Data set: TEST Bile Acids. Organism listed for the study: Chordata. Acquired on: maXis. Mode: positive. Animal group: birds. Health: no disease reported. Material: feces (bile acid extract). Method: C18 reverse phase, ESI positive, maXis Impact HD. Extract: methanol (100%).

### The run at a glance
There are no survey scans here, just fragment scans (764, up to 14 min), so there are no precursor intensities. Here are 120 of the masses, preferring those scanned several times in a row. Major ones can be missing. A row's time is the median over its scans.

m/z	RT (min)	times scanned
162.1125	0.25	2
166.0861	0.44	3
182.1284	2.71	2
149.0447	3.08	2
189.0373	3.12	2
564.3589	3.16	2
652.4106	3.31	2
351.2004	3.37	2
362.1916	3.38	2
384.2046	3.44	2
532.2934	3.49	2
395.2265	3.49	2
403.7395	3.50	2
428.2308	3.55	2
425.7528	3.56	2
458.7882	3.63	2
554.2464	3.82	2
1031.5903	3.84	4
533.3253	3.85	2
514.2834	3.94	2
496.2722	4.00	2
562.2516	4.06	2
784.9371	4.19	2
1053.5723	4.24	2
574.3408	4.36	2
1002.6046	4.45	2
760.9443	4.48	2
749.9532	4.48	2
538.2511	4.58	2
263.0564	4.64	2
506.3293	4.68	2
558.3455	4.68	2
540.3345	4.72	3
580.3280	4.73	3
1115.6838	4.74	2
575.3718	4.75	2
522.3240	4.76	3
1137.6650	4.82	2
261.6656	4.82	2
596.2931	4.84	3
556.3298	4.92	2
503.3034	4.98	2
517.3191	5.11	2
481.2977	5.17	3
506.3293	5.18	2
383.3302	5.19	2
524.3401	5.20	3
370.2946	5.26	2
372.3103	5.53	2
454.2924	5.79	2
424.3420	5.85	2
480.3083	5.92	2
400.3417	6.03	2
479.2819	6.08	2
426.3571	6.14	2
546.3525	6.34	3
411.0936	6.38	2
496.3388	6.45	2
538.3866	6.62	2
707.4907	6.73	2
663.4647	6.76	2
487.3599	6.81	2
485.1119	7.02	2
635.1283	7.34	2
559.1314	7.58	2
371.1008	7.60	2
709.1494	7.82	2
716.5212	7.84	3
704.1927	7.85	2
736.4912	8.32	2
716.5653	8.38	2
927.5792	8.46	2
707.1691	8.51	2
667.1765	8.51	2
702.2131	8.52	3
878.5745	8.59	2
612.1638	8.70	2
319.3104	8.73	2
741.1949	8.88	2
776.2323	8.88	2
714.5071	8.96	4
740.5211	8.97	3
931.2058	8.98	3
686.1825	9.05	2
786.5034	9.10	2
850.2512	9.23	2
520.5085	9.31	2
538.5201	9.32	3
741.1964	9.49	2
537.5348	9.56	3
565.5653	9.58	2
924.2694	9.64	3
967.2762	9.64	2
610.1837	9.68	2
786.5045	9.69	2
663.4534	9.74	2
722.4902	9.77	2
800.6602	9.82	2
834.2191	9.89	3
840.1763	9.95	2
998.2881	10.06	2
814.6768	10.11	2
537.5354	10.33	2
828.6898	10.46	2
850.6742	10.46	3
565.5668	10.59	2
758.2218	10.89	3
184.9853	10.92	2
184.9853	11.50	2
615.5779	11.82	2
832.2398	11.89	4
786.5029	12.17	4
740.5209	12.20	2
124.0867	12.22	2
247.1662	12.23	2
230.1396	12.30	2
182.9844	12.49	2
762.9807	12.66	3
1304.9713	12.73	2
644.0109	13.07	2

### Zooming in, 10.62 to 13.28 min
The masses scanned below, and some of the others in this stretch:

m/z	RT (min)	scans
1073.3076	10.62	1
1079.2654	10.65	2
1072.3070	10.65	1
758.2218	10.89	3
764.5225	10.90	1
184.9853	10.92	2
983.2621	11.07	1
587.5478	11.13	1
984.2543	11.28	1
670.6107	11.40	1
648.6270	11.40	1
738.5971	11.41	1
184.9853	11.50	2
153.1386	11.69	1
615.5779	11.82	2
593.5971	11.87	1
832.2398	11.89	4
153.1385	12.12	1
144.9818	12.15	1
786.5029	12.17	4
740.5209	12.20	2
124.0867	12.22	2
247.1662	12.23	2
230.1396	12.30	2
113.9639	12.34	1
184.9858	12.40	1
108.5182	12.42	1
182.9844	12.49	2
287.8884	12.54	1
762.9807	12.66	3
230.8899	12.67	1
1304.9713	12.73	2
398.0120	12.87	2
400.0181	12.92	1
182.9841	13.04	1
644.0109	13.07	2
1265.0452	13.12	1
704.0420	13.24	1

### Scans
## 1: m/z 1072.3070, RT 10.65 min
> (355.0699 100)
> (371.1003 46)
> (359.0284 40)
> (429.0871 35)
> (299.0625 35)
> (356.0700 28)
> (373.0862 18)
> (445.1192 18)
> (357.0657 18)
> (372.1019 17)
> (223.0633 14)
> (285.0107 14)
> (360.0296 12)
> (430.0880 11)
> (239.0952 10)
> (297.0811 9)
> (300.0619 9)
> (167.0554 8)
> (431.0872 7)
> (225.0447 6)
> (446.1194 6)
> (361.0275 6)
Reads as siloxane background ion. (p = 0.95)

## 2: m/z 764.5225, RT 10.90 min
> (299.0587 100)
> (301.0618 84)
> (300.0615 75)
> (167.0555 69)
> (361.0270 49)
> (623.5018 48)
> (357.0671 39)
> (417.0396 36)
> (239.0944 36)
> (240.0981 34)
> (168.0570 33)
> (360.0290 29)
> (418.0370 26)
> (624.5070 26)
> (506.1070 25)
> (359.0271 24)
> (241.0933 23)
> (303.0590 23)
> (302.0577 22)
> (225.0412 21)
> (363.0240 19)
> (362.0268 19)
[M+H]+ of PE 38:6, C43H74NO8P (rule-based lipid annotation).
Fragment ions: 623.5018 C41H67O4+ | 302.0577 C15H13NO4P+ | 301.0618 C16H14O4P+ | 241.0933 C11H15NO5+• | 240.0981 C12H16O5+• | 239.0944 C15H13NO2+• | 225.0412 C13H7NO3+•

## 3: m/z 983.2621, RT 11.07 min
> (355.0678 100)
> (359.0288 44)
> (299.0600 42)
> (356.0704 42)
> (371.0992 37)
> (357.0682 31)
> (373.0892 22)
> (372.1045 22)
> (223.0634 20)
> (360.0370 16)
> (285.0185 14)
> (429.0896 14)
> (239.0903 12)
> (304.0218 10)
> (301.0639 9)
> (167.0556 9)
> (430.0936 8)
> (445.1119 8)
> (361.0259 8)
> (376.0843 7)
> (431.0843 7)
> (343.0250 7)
Reads as siloxane background ion. (p = 0.95)

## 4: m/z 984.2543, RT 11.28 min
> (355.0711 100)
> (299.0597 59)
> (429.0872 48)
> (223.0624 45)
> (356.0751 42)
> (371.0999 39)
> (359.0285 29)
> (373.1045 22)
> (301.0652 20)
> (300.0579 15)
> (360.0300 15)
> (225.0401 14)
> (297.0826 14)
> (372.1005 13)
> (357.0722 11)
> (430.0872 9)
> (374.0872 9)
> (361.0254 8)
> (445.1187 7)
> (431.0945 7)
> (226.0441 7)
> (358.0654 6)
Reads as siloxane background ion. (p = 0.95)

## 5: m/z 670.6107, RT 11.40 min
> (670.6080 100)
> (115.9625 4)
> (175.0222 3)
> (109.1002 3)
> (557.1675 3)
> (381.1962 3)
The ion is C42H81NNaO3+. This ion alone may not settle the call.

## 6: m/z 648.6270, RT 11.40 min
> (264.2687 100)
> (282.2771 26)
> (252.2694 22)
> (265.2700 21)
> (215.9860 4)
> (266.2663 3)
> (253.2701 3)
Lipid: Cer 18:1;O2/24:1 (C42H81NO3, [M+H]+).
Fragment ions: 264.2687 C18H34N+

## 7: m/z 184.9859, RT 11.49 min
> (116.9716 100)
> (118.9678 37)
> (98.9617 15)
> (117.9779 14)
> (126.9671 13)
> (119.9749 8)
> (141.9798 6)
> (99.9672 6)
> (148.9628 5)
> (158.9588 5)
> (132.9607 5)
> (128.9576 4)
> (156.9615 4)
Reads as inorganic or metal-containing ion. (p = 0.80)

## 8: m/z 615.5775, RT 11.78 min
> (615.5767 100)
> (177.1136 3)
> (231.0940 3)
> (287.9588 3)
Ion formula probably C38H76N2NaO2+. This ion alone may not settle the call.

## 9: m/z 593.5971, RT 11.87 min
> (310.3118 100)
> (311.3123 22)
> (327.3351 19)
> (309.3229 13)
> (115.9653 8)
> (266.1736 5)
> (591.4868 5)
Ion formula probably C38H77N2O2+. The call may need more than this one scan.

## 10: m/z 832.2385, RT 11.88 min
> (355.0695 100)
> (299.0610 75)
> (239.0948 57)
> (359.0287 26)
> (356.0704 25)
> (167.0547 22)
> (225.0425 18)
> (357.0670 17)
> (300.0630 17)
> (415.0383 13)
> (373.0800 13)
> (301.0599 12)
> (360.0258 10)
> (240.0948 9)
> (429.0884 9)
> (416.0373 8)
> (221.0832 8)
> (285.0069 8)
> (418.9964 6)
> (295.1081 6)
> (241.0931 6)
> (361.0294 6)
Reads as siloxane background ion. (p = 0.95)

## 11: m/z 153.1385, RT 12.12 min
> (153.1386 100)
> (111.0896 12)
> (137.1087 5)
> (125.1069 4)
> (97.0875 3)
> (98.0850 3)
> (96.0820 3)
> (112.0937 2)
The ion is C9H17N2+. A better scan would help confirm this.

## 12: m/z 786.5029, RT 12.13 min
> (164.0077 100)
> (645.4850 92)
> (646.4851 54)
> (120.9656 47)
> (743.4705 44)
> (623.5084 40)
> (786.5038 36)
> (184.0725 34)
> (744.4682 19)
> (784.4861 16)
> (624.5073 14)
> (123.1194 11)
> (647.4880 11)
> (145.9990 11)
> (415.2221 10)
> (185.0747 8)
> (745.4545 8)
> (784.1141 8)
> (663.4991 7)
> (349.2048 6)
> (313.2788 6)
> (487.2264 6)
The ion is C43H74NNaO8P+. (p = 0.98). Likely class: Glycerophospholipids.
Fragment ions: 786.5038 C43H74NNaO8P+ (precursor) | 744.4682 C41H70NaO8P+• | 415.2221 C19H37NaO6P+ | 164.0077 C2H8NNaO4P+ | 145.9990 C4H5NO3P+

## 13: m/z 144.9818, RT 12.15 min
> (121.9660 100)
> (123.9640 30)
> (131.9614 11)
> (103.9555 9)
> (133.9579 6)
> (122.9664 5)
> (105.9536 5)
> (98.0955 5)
Reads as inorganic or metal-containing ion. (p = 0.80)

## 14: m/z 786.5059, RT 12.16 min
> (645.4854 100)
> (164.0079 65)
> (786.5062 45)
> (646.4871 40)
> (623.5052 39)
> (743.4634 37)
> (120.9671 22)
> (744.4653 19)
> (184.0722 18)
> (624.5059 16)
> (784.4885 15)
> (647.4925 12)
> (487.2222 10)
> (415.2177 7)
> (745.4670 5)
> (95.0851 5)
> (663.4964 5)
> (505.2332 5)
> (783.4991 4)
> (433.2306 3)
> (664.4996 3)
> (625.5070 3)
The ion is C43H74NNaO8P+. (p = 0.98). Likely class: Glycerophospholipids.
Fragment ions: 786.5062 C43H74NNaO8P+ (precursor) | 743.4634 C41H69NaO8P+ | 487.2222 C25H37NaO6P+ | 164.0079 C2H8NNaO4P+ | 95.0851 C7H11+

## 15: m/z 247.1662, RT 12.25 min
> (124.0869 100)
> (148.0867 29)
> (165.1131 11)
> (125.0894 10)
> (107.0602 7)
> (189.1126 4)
Ion formula probably C12H19N6+. (p = 0.74).
Fragment ions: 165.1131 C8H13N4+ | 148.0867 C8H10N3+ | 124.0869 C6H10N3+ | 107.0602 C6H7N2+

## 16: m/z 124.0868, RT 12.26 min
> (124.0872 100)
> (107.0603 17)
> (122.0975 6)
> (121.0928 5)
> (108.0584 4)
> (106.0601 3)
The ion is C6H10N3+. Possibly formed in the source.

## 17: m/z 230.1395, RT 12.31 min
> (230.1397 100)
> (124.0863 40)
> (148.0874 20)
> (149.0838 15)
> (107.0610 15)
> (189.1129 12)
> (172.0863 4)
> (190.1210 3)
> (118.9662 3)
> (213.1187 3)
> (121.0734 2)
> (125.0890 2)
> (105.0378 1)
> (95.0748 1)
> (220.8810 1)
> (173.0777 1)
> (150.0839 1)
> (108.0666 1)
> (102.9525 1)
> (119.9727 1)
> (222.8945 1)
Ion formula probably C12H16N5+. This ion alone may not settle the call. (p = 0.66).
Fragment ions: 230.1397 C12H16N5+ (precursor) | 189.1129 C10H13N4+ | 172.0863 C10H10N3+ | 148.0874 C8H10N3+ | 124.0863 C6H10N3+ | 107.0610 C6H7N2+

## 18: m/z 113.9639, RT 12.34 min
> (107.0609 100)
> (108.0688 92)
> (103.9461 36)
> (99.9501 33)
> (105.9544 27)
Reads as inorganic or metal-containing ion. A better scan would help confirm this. (p = 0.78)

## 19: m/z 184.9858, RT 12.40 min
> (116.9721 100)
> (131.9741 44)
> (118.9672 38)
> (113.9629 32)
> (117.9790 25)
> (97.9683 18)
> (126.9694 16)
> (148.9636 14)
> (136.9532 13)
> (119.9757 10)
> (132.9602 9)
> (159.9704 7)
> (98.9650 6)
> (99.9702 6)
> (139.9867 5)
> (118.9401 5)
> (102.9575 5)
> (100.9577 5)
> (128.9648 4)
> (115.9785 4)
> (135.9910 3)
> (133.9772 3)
Reads as inorganic or metal-containing ion. A better scan would help confirm this. (p = 0.65)

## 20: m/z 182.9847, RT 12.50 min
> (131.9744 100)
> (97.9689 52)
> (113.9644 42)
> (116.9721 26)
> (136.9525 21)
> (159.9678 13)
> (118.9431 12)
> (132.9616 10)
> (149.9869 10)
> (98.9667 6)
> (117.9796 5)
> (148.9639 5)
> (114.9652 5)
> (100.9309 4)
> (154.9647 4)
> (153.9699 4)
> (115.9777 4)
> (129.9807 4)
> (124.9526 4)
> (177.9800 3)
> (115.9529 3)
Reads as inorganic or metal-containing ion. (p = 0.80)

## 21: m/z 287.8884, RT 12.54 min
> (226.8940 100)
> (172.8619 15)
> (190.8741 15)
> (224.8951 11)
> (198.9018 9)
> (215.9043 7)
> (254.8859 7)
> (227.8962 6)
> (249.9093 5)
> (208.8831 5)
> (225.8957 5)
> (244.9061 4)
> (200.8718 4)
Reads as inorganic or metal-containing ion. (p = 0.80)

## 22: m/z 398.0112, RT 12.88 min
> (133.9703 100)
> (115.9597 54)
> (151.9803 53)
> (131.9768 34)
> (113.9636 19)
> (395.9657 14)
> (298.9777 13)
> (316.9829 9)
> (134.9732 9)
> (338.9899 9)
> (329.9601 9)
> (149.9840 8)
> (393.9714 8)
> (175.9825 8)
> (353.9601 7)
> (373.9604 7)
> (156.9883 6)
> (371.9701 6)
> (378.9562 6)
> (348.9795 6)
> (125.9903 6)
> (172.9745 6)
Reads as inorganic or metal-containing ion. (p = 0.80)

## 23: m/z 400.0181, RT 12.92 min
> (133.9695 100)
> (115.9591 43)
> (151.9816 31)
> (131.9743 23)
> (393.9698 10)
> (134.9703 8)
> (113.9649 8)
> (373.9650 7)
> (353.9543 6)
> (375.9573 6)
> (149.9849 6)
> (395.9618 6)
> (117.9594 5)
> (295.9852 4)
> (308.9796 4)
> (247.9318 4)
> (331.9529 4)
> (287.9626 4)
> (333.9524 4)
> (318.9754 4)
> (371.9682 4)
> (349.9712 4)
Reads as inorganic or metal-containing ion. (p = 0.80)

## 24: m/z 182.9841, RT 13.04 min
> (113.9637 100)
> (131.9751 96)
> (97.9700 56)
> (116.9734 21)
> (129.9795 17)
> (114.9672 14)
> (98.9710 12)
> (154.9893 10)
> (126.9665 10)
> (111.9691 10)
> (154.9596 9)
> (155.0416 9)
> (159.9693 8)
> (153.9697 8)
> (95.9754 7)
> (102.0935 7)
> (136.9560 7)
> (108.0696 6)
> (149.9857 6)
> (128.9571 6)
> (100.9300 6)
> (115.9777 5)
Reads as inorganic or metal-containing ion. (p = 0.80)

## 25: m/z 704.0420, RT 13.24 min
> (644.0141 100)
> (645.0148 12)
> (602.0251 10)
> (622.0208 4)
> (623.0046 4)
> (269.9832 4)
Unassigned.

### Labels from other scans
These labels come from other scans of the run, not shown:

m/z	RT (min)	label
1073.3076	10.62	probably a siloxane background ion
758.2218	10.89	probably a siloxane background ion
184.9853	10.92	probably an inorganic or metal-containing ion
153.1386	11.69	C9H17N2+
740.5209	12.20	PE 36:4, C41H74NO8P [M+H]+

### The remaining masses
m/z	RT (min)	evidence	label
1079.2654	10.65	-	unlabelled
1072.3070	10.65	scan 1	probably a siloxane background ion
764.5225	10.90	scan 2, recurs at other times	PE 38:6, C43H74NO8P [M+H]+ (perhaps background, or a peak's tail)
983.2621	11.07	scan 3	probably a siloxane background ion
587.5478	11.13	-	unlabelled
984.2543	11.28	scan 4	probably a siloxane background ion
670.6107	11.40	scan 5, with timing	probably [M+Na]+ of the molecule that gives 648.6270 (Cer 18:1;O2/24:1)
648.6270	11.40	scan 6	Cer 18:1;O2/24:1, C42H81NO3 [M+H]+
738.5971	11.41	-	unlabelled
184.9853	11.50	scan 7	probably an inorganic or metal-containing ion
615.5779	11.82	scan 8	tentatively C38H76N2NaO2+
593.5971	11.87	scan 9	tentatively C38H77N2O2+
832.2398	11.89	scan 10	probably a siloxane background ion
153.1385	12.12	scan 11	probably C9H17N2+
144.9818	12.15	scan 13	probably an inorganic or metal-containing ion
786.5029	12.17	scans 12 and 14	C43H74NNaO8P+
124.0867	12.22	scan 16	probably C6H10N3+
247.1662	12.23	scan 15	tentatively C12H19N6+
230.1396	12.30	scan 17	tentatively C12H16N5+
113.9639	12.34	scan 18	probably an inorganic or metal-containing ion
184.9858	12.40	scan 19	probably an inorganic or metal-containing ion
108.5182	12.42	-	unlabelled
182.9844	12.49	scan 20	probably an inorganic or metal-containing ion
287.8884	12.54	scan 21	probably an inorganic or metal-containing ion
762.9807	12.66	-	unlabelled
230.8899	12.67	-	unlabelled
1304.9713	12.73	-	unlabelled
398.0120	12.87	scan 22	probably an inorganic or metal-containing ion
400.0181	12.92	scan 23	probably an inorganic or metal-containing ion
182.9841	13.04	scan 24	probably an inorganic or metal-containing ion
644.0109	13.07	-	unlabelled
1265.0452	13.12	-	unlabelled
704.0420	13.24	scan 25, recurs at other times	unlabelled (perhaps background, or a peak's tail)

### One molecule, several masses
- At 11.40 min, 2 masses probably come from one molecule, Cer 18:1;O2/24:1 (C42H81NO3): 648.6270 [M+H]+ and 670.6107 [M+Na]+.